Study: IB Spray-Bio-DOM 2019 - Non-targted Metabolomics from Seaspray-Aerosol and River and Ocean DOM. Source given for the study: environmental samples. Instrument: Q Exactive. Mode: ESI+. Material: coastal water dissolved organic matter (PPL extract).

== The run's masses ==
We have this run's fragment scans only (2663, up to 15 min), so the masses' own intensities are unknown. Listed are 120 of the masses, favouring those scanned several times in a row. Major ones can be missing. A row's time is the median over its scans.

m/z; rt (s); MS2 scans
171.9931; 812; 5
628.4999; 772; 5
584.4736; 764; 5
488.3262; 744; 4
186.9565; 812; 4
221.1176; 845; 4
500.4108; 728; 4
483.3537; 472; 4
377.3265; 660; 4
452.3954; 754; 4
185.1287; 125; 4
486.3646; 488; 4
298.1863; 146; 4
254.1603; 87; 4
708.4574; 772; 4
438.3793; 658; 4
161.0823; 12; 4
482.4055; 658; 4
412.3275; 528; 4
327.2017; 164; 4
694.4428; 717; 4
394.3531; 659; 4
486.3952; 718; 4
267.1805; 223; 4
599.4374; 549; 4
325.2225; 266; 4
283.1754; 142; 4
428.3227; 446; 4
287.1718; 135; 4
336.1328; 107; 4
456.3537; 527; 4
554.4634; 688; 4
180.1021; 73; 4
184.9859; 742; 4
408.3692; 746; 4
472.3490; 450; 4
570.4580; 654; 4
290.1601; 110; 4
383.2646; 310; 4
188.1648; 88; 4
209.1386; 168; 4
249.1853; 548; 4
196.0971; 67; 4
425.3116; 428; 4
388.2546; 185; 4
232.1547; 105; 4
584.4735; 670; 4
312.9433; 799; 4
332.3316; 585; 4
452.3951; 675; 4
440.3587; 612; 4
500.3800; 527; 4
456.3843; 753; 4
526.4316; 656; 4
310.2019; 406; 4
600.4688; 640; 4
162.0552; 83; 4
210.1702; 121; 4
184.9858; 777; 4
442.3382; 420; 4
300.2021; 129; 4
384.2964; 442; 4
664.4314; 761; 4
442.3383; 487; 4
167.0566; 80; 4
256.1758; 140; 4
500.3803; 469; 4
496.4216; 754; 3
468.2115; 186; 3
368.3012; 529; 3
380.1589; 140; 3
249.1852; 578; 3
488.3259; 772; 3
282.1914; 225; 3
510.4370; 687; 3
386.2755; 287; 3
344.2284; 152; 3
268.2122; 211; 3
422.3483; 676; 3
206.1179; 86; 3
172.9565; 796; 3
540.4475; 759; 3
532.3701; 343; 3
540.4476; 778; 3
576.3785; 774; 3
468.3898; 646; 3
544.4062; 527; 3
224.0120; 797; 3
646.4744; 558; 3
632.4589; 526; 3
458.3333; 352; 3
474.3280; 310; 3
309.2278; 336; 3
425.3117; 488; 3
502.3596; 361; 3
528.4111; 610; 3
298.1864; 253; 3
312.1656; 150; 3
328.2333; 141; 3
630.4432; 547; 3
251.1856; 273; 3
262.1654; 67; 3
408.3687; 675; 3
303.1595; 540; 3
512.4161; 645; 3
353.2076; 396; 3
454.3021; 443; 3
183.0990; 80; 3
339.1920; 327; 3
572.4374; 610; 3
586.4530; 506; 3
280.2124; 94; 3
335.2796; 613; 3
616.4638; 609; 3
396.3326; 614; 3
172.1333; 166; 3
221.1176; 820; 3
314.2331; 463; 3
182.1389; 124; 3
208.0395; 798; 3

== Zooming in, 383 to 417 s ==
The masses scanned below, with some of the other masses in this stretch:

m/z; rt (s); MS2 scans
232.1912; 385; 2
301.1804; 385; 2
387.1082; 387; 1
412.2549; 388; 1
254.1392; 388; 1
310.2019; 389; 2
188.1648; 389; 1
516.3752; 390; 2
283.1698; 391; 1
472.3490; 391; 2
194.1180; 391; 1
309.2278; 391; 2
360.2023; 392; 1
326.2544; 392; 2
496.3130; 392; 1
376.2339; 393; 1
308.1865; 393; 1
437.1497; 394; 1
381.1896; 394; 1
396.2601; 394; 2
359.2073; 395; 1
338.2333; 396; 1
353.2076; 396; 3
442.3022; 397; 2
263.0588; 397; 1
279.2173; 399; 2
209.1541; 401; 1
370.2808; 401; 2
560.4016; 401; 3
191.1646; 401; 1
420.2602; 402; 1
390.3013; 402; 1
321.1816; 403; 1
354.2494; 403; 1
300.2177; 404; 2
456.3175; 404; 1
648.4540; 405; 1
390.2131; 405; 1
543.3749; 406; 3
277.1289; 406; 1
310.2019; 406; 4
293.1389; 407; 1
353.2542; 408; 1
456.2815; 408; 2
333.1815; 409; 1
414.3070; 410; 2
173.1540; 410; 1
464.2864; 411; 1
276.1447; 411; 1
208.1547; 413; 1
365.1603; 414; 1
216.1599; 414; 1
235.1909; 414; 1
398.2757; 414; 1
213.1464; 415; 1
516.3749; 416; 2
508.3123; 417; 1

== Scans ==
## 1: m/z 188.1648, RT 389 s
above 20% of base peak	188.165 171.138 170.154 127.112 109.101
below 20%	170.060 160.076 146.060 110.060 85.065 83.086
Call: Composition C10H22NO2+; not identified further. (p = 1.00).
Peaks: 109.101 C8H13+; 127.112 C8H15O+ (loss of C2H7NO); 170.154 C10H20NO+ (loss of H2O); 171.138 C10H19O2+ (loss of NH3); 188.165 C10H22NO2+ precursor

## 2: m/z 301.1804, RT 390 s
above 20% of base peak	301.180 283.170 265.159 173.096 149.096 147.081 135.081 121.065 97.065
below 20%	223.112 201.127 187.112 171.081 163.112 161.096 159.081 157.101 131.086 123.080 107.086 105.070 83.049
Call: Ion C19H25O3+, likely [M+H]+ of C19H24O3; structure open. (p = 0.98). Class: Steroids and steroid derivatives.
Structure candidates for C19H24O3 [M+H]+, most likely first: 15% CC12C=CC(=O)C=C1CCC1C2C(O)CC2(C)C(=O)CCC12; 4% CC12C=CC(=O)CC1=CC(O)C1C2CCC2(C)C(=O)CCC12; 3% CC12C=CC(=O)C=C1CCC1C2CC(O)C2(C)C(=O)CCC12; 3% 14-Hydroxyandrosta-1,4-diene-3,17-dione, CC12C=CC(=O)C=C1CCC1C2CCC2(C)C(=O)CCC12O; 75% none of these
Peaks: 83.049 C5H7O+; 97.065 C6H9O+; 105.070 C8H9+; 107.086 C8H11+; 121.065 C8H9O+; 123.080 C8H11O+; 131.086 C10H11+; 135.081 C9H11O+; 147.081 C10H11O+; 149.096 C10H13O+; 157.101 C12H13+; 159.081 C11H11O+; 161.096 C11H13O+; 163.112 C11H15O+; 171.081 C12H11O+; 173.096 C12H13O+; 187.112 C13H15O+; 201.127 C14H17O+; 223.112 C16H15O+; 265.159 C19H21O+ (loss of 2 H2O); 283.170 C19H23O2+ (loss of H2O); 301.180 C19H25O3+ precursor

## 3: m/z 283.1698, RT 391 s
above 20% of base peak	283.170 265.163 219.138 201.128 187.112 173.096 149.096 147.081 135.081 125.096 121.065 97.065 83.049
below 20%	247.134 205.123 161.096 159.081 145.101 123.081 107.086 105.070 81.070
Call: Composition C19H23O2+; not identified further. (p = 1.00).
Structure candidates, most likely first: 7% Androsta-1, 4, 6-triene-3, 17-dione, CC12C=CC(=O)C=C1C=CC1C2CCC2(C)C(=O)CCC12 as [M+H]+; 5% Testolactone, CC12CCC3C(CCC4=CC(=O)C=CC43C)C1CCC(=O)O2 as [M+H-H2O]+; 88% none of these
Peaks: 81.070 C6H9+; 83.049 C5H7O+; 97.065 C6H9O+; 105.070 C8H9+; 107.086 C8H11+; 121.065 C8H9O+; 123.081 C8H11O+; 125.096 C8H13O+; 135.081 C9H11O+; 145.101 C11H13+; 147.081 C10H11O+; 149.096 C10H13O+; 159.081 C11H11O+; 161.096 C11H13O+; 173.096 C12H13O+; 187.112 C13H15O+ (loss of C6H8O); 201.128 C14H17O+ (loss of C5H6O); 205.123 C13H17O2+ (loss of C6H6); 219.138 C14H19O2+ (loss of C5H4); 283.170 C19H23O2+ precursor

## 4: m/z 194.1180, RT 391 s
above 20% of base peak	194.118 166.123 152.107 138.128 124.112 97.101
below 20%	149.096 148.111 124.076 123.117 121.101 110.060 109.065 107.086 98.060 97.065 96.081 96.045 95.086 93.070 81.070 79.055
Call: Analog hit: a known compound | CC1(C)C2CCC1(C(=O)O)C(=O)C2 | [M+H-H2O]+ | delta +29.0265 | +CH3N. Ion formula C11H16NO2+. The scaffold is a hypothesis.
Peaks: 79.055 C6H7+; 81.070 C6H9+; 93.070 C7H9+; 95.086 C7H11+ (loss of C4H5NO2); 96.081 C6H10N+ (loss of C5H6O2); 97.065 C6H9O+ (loss of C5H7NO); 97.101 C7H13+ (loss of C4H3NO2); 98.060 C5H8NO+ (loss of C6H8O); 107.086 C8H11+ (loss of C3H5NO2); 109.065 C7H9O+ (loss of C4H7NO); 110.060 C6H8NO+ (loss of C5H8O); 121.101 C9H13+ (loss of C2H3NO2); 124.076 C7H10NO+ (loss of C4H6O); 124.112 C8H14N+ (loss of C3H2O2); 138.128 C9H16N+ (loss of C2O2); 152.107 C9H14NO+ (loss of C2H2O); 166.123 C10H16NO+ (loss of CO); 194.118 C11H16NO2+ precursor

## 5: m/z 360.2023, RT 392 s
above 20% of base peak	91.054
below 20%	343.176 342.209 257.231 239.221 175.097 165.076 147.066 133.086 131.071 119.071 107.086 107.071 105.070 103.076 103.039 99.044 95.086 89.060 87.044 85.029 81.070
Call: Ion C17H30NO7+, likely [M+NH4]+ of C17H26O7; structure open. (p = 0.98). Class: Benzene and substituted derivatives.
Structure candidates for C17H26O7 [M+NH4]+, most likely first: 11% O=C(COCCOCCOCCOCCO)OCc1ccccc1; 8% O=C(O)COCCOCCOCCOCCOCc1ccccc1; 81% none of these
Peaks: 87.044 C4H7O2+; 89.060 C4H9O2+; 91.054 C7H7+; 103.039 C4H7O3+; 103.076 C5H11O2+; 131.071 C6H11O3+; 343.176 C17H27O7+ (loss of NH3)

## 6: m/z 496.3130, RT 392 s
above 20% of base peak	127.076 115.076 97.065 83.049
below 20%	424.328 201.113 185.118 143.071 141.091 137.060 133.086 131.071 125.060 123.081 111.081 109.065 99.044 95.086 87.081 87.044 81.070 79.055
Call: Best ion formula, uncertain: C23H46NO10+. (p = 0.63).
Peaks: 81.070 C6H9+; 83.049 C5H7O+; 87.044 C4H7O2+; 97.065 C6H9O+; 109.065 C7H9O+; 115.076 C6H11O2+; 125.060 C7H9O2+; 127.076 C7H11O2+; 141.091 C8H13O2+; 143.071 C7H11O3+

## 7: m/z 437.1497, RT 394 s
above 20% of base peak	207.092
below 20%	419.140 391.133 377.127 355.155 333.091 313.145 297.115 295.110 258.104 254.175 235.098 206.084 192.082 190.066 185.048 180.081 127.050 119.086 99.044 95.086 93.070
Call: Tentative: Losartan carboxylic acid (C22H21ClN6O2, [M+H]+), CCCCc1nc(Cl)c(C(=O)O)n1Cc1ccc(-c2ccccc2-c2nn[nH]n2)cc1, or a close isomer. Belongs to Benzene and substituted derivatives.
Peaks: 180.081 C13H10N+; 185.048 C8H10ClN2O+; 190.066 C14H8N+; 192.082 C14H10N+; 207.092 C14H11N2+; 235.098 C14H11N4+; 258.104 C17H12N3+; 297.115 C18H18ClN2+; 313.145 C20H17N4+; 333.091 C19H14ClN4+; 355.155 C22H19N4O+ (loss of H3ClN2O)

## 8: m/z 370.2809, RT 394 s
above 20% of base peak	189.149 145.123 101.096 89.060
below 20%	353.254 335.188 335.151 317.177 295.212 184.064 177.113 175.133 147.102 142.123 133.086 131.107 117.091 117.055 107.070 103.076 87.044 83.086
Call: Ion C17H40NO7+, likely [M+NH4]+ of C17H36O7; structure open. (p = 0.99). Class: Organooxygen compounds.
Peaks: 83.086 C6H11+; 87.044 C4H7O2+; 89.060 C4H9O2+; 101.096 C6H13O+; 103.076 C5H11O2+; 117.091 C6H13O2+; 145.123 C8H17O2+; 147.102 C7H15O3+; 177.113 C8H17O4+; 189.149 C10H21O3+; 295.212 C14H31O6+ (loss of C3H9NO); 353.254 C17H37O7+ (loss of NH3)

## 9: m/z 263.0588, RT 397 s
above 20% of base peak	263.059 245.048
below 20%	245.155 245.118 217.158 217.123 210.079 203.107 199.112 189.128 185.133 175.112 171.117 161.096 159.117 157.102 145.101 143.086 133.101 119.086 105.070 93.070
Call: [M+H]+ of C13H11ClN2O2: Clonixin, Cc1c(Cl)cccc1Nc1ncccc1C(=O)O, or an isomer much like it. (p = 0.97).
Structure candidates for C13H11ClN2O2 [M+H]+, most likely first: 50% Clonixin, Cc1c(Cl)cccc1Nc1ncccc1C(=O)O; 50% none of these
Peaks: 210.079 C13H10N2O+•; 245.048 C13H10ClN2O+ (loss of H2O); 263.059 C13H12ClN2O2+ precursor

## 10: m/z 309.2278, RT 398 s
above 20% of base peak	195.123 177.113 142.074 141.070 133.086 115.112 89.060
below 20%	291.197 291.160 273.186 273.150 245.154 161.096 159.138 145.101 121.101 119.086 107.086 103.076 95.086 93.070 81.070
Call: Ion C15H33O6+, likely [M+H]+ of C15H32O6; structure open. (p = 0.99). Class: Organooxygen compounds.
Structure candidates for C15H32O6 [M+H]+, most likely first: 8% 2-[2-[2-[2-(2-pentoxyethoxy)ethoxy]ethoxy]ethoxy]ethanol, CCCCCOCCOCCOCCOCCOCCO; 4% CCC(C)COCCOCCOCCOCCOCCO; 88% none of these
Peaks: 81.070 C6H9+; 89.060 C4H9O2+; 93.070 C7H9+; 95.086 C7H11+; 103.076 C5H11O2+; 107.086 C8H11+; 115.112 C7H15O+; 119.086 C9H11+; 121.101 C9H13+; 145.101 C11H13+; 159.138 C9H19O2+; 161.096 C11H13O+; 177.113 C8H17O4+; 195.123 C8H19O5+

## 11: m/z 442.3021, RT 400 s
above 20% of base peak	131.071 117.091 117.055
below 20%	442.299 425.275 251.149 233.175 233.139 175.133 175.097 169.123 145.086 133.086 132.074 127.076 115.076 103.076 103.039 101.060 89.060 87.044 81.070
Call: Ion C20H44NO9+, likely [M+NH4]+ of C20H40O9; structure open. (p = 0.98).
Peaks: 89.060 C4H9O2+; 101.060 C5H9O2+; 103.039 C4H7O3+; 115.076 C6H11O2+; 117.055 C5H9O3+; 117.091 C6H13O2+; 131.071 C6H11O3+; 145.086 C7H13O3+; 175.097 C8H15O4+; 175.133 C9H19O3+; 442.299 C20H44NO9+ precursor

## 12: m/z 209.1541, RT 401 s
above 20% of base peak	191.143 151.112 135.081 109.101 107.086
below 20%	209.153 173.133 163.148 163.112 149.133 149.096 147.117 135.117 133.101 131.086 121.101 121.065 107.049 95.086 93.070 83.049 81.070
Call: Composition C13H21O2+; not identified further. (p = 1.00).
Peaks: 81.070 C6H9+; 83.049 C5H7O+; 93.070 C7H9+; 95.086 C7H11+; 107.049 C7H7O+; 107.086 C8H11+; 109.101 C8H13+; 121.065 C8H9O+ (loss of C5H12O); 121.101 C9H13+ (loss of C4H8O2); 131.086 C10H11+; 135.081 C9H11O+ (loss of C4H10O); 135.117 C10H15+ (loss of C3H6O2); 147.117 C11H15+ (loss of C2H6O2); 149.096 C10H13O+ (loss of C3H8O); 149.133 C11H17+ (loss of C2H4O2); 151.112 C10H15O+ (loss of C3H6O); 163.112 C11H15O+ (loss of C2H6O); 163.148 C12H19+ (loss of CH2O2); 173.133 C13H17+ (loss of 2 H2O); 191.143 C13H19O+ (loss of H2O); 209.153 C13H21O2+ precursor

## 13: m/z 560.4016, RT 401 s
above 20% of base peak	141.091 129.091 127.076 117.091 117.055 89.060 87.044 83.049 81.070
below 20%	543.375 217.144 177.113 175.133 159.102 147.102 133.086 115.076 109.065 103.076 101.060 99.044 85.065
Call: Ion C26H58NO11+, likely [M+NH4]+ of C26H54O11; structure open. (p = 0.94).
Peaks: 81.070 C6H9+; 83.049 C5H7O+; 85.065 C5H9O+; 87.044 C4H7O2+; 89.060 C4H9O2+; 99.044 C5H7O2+; 101.060 C5H9O2+; 103.076 C5H11O2+; 109.065 C7H9O+; 115.076 C6H11O2+; 117.055 C5H9O3+; 117.091 C6H13O2+; 127.076 C7H11O2+; 129.091 C7H13O2+; 141.091 C8H13O2+; 147.102 C7H15O3+; 159.102 C8H15O3+; 175.133 C9H19O3+; 177.113 C8H17O4+; 217.144 C11H21O4+; 543.375 C26H55O11+ (loss of NH3)

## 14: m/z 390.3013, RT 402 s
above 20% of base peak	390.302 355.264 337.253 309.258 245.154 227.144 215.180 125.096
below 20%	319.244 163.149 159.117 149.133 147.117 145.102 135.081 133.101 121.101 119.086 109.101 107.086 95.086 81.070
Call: Best ion formula, uncertain: C24H40NO3+. (p = 0.80). Class: Steroids and steroid derivatives.
Peaks: 81.070 C6H9+; 95.086 C7H11+; 107.086 C8H11+; 109.101 C8H13+; 119.086 C9H11+; 121.101 C9H13+; 125.096 C8H13O+; 135.081 C9H11O+; 145.102 C11H13+; 147.117 C11H15+; 149.133 C11H17+; 159.117 C12H15+; 163.149 C12H19+; 215.180 C16H23+; 245.154 C16H21O2+; 309.258 C23H33+; 337.253 C24H33O+ (loss of 2 H2O + NH3); 355.264 C24H35O2+ (loss of H2O + NH3); 390.302 C24H40NO3+ precursor

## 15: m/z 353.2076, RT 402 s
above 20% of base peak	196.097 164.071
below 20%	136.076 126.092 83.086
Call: Best ion formula, uncertain: C18H29N2O5+. (p = 0.79).
Peaks: 136.076 C8H10NO+; 164.071 C9H10NO2+; 196.097 C10H14NO3+

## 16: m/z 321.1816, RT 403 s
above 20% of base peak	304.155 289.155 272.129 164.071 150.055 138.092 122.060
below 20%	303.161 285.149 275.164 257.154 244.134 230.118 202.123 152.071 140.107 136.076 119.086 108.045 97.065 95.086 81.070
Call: Composition C17H25N2O4+; not identified further. (p = 0.93).
Peaks: 81.070 C6H9+; 95.086 C7H11+; 97.065 C6H9O+; 108.045 C6H6NO+; 119.086 C9H11+; 122.060 C7H8NO+; 136.076 C8H10NO+; 138.092 C8H12NO+; 140.107 C8H14NO+; 150.055 C8H8NO2+; 152.071 C8H10NO2+; 164.071 C9H10NO2+; 202.123 C13H16NO+; 230.118 C14H16NO2+ (loss of C3H9NO2); 244.134 C15H18NO2+ (loss of C2H7NO2); 272.129 C16H18NO3+; 289.155 C16H21N2O3+ (loss of CH4O); 304.155 C17H22NO4+ (loss of NH3)

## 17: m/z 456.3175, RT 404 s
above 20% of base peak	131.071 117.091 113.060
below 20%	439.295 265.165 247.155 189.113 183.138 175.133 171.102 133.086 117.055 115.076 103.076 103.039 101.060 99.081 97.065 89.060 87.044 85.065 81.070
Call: Ion C21H46NO9+, likely [M+NH4]+ of C21H42O9; structure open. (p = 0.98).
Peaks: 103.076 C5H11O2+; 113.060 C6H9O2+; 115.076 C6H11O2+; 117.055 C5H9O3+; 117.091 C6H13O2+; 131.071 C6H11O3+; 175.133 C9H19O3+; 189.113 C9H17O4+; 247.155 C12H23O5+

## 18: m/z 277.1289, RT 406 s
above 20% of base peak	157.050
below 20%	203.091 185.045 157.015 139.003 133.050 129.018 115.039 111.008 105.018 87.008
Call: C12H20O7, seen as [M+H]+. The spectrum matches Triethyl citrate, CCOC(=O)CC(O)(CC(=O)OCC)C(=O)OCC (MSI level 2). Compound class: Organic acids and derivatives / Carboxylic acids and derivatives.
Peaks: 87.008 C3H3O3+; 105.018 C3H5O4+; 111.008 C5H3O3+; 115.039 C5H7O3+; 129.018 C5H5O4+; 133.050 C5H9O4+; 157.050 C7H9O4+; 203.091 C9H15O5+ (loss of C3H6O2)

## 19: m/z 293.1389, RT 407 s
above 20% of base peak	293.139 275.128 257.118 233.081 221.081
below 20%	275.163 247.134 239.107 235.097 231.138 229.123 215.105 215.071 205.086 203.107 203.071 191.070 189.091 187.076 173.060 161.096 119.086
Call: Ion C16H21O5+, likely [M+H]+ of C16H20O5; structure open. (p = 0.80).
Peaks: 161.096 C11H13O+; 187.076 C12H11O2+; 191.070 C11H11O3+; 203.071 C12H11O3+ (loss of C4H10O2); 205.086 C12H13O3+ (loss of C4H8O2); 215.071 C13H11O3+; 221.081 C12H13O4+ (loss of C4H8O); 229.123 C15H17O2+ (loss of CH2O2 + H2O); 231.138 C15H19O2+ (loss of CH2O3); 233.081 C13H13O4+ (loss of C3H8O); 247.134 C15H19O3+ (loss of CH2O2); 257.118 C16H17O3+ (loss of 2 H2O); 275.128 C16H19O4+ (loss of H2O); 293.139 C16H21O5+ precursor

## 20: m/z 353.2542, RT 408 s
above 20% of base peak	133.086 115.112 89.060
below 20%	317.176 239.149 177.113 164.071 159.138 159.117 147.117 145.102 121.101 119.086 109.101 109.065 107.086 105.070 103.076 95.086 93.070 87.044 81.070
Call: Ion C17H37O7+, likely [M+H]+ of C17H36O7; structure open. (p = 0.99).
Peaks: 81.070 C6H9+; 87.044 C4H7O2+; 89.060 C4H9O2+; 93.070 C7H9+; 95.086 C7H11+; 103.076 C5H11O2+; 105.070 C8H9+; 107.086 C8H11+; 109.065 C7H9O+; 109.101 C8H13+; 115.112 C7H15O+; 119.086 C9H11+; 121.101 C9H13+; 145.102 C11H13+; 147.117 C11H15+; 159.117 C12H15+; 159.138 C9H19O2+; 177.113 C8H17O4+; 239.149 C10H23O6+

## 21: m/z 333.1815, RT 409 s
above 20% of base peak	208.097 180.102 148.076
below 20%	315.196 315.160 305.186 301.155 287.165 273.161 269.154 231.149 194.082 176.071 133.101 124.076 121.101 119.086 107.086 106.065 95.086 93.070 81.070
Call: Ion C18H25N2O4+, likely [M+H]+ of C18H24N2O4; structure open. (p = 0.94).
Peaks: 106.065 C7H8N+; 148.076 C9H10NO+; 180.102 C10H14NO2+; 194.082 C10H12NO3+; 208.097 C11H14NO3+; 273.161 C16H21N2O2+ (loss of C2H4O2); 301.155 C17H21N2O3+ (loss of CH4O)

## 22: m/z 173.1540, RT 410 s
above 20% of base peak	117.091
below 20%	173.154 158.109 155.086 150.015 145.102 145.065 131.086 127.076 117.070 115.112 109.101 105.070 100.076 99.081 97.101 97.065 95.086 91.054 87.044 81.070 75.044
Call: Ion C10H21O2+, likely [M+H]+ of C10H20O2; structure open. (p = 0.94).
Peaks: 75.044 C3H7O2+ (loss of C7H14); 81.070 C6H9+; 87.044 C4H7O2+ (loss of C6H14); 95.086 C7H11+; 97.101 C7H13+ (loss of C3H8O2); 99.081 C6H11O+ (loss of C4H10O); 115.112 C7H15O+ (loss of C3H6O); 117.091 C6H13O2+ (loss of C4H8); 173.154 C10H21O2+ precursor

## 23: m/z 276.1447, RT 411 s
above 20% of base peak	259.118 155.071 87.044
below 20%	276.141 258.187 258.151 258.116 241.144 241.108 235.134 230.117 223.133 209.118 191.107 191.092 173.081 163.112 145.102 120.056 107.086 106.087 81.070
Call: Composition C12H22NO6+; not identified further. (p = 1.00).
Peaks: 87.044 C4H7O2+; 155.071 C8H11O3+; 173.081 C8H13O4+; 241.108 C12H17O5+ (loss of H2O + NH3); 259.118 C12H19O6+ (loss of NH3); 276.141 C12H22NO6+ precursor

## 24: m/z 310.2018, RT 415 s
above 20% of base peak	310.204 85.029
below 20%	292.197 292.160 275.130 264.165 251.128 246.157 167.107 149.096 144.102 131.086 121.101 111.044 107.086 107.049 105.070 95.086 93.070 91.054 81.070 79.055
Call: acylcarnitine; CAR 10:3; C17H27NO4; [M+H]+. The chain is known only by its carbons and double bonds.
Peaks: 79.055 C6H7+; 85.029 C4H5O2+; 93.070 C7H9+; 121.101 C9H13+; 149.096 C10H13O+; 251.128 C14H19O4+ (loss of C3H9N); 310.204 C17H28NO4+ precursor

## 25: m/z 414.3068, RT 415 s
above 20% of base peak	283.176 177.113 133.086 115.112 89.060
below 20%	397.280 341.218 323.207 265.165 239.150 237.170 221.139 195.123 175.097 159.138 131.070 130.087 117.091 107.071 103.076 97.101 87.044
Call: Ion C19H44NO8+, likely [M+NH4]+ of C19H40O8; structure open. (p = 0.99). Class: Organooxygen compounds.
Structure candidates for C19H40O8 [M+NH4]+, most likely first: 9% CCCCOCC(C)OCCOCCOCCOCCOCCOCCO (in silico); 7% CCCCOCCCOCCOCCOCCOCCOCCOCCO (in silico); 84% none of these
Peaks: 87.044 C4H7O2+; 89.060 C4H9O2+; 103.076 C5H11O2+; 115.112 C7H15O+; 159.138 C9H19O2+; 177.113 C8H17O4+; 283.176 C12H27O7+; 397.280 C19H41O8+ (loss of NH3)

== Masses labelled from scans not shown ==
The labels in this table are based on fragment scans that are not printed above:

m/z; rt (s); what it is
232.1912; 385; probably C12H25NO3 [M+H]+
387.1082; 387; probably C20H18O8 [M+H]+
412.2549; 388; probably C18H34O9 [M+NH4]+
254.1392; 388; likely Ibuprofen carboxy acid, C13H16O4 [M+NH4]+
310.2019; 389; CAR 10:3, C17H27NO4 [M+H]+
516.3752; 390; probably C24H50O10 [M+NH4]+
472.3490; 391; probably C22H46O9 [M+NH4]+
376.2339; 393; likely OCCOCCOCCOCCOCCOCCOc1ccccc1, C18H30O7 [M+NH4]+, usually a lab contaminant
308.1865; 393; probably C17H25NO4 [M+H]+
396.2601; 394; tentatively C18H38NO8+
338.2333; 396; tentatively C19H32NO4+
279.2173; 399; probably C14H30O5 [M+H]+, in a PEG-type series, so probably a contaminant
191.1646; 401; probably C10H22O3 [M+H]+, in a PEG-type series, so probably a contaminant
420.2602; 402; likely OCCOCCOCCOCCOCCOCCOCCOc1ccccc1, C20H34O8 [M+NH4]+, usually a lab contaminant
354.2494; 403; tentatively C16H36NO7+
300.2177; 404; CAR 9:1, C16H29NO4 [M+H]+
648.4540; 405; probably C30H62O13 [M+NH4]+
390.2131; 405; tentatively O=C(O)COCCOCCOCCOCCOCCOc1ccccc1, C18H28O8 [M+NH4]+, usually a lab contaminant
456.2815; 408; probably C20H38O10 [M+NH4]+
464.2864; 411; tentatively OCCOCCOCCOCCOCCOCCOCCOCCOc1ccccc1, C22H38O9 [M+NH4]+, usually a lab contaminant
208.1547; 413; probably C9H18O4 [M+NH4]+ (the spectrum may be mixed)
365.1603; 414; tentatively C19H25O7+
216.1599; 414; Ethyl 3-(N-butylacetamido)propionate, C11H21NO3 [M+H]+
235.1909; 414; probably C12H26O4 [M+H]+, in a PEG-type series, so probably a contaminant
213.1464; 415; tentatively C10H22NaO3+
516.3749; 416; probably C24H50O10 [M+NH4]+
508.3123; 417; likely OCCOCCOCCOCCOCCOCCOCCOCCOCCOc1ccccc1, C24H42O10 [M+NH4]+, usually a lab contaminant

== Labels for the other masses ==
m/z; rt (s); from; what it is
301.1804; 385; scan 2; probably C19H24O3 [M+H]+
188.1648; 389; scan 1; C10H22NO2+
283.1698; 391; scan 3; C19H23O2+
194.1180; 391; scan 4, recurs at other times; C11H16NO2+ (perhaps background, or a peak's tail)
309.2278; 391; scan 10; probably C15H32O6 [M+H]+
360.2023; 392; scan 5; probably C17H26O7 [M+NH4]+
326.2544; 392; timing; probably [M+NH4]+ of the molecule that gives 309.2278 (C15H32O6)
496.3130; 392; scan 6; tentatively C23H46NO10+
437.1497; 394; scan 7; tentatively Losartan carboxylic acid or an isomer, C22H21ClN6O2 [M+H]+
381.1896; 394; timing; probably [M+Na]+ of the molecule that gives 376.2339 (likely OCCOCCOCCOCCOCCOCCOc1ccccc1), usually a lab contaminant
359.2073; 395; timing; probably [M+H]+ of the molecule that gives 376.2339 (likely OCCOCCOCCOCCOCCOCCOc1ccccc1), usually a lab contaminant
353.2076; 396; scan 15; tentatively C18H29N2O5+
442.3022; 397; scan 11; probably C20H40O9 [M+NH4]+
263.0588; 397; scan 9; Clonixin or an isomer, C13H11ClN2O2 [M+H]+
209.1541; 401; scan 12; C13H21O2+
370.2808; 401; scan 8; probably C17H36O7 [M+NH4]+, in a PEG-type series, so probably a contaminant
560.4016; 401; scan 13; probably C26H54O11 [M+NH4]+
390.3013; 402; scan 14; tentatively C24H40NO3+
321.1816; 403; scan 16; C17H25N2O4+
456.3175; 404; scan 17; probably C21H42O9 [M+NH4]+
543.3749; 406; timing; probably [M+H]+ of the molecule that gives 560.4016 (C26H54O11)
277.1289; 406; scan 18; putatively Triethyl citrate, C12H20O7 [M+H]+, usually a lab contaminant
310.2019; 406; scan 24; CAR 10:3, C17H27NO4 [M+H]+
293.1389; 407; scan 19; probably C16H20O5 [M+H]+
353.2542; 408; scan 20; probably C17H36O7 [M+H]+
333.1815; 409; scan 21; probably C18H24N2O4 [M+H]+
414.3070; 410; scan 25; probably C19H40O8 [M+NH4]+, in a PEG-type series, so probably a contaminant
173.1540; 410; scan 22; probably C10H20O2 [M+H]+
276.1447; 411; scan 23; C12H22NO6+
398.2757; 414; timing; probably [2M+NH4]+ of the molecule that gives 208.1547 (C9H18O4)

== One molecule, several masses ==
- At 391 s, 2 masses probably come from one molecule, C15H32O6: 309.2278 [M+H]+ and 326.2544 [M+NH4]+.
- At 393 s, 3 masses probably come from one molecule, likely OCCOCCOCCOCCOCCOCCOc1ccccc1 (C18H30O7), usually a lab contaminant: 376.2339 [M+NH4]+, 359.2073 [M+H]+ and 381.1896 [M+Na]+.
- At 401 s, 2 masses probably come from one molecule, C26H54O11: 560.4016 [M+NH4]+ and 543.3749 [M+H]+.
- At 413 s, 2 masses probably come from one molecule, C9H18O4: 208.1547 [M+NH4]+ and 398.2757 [2M+NH4]+.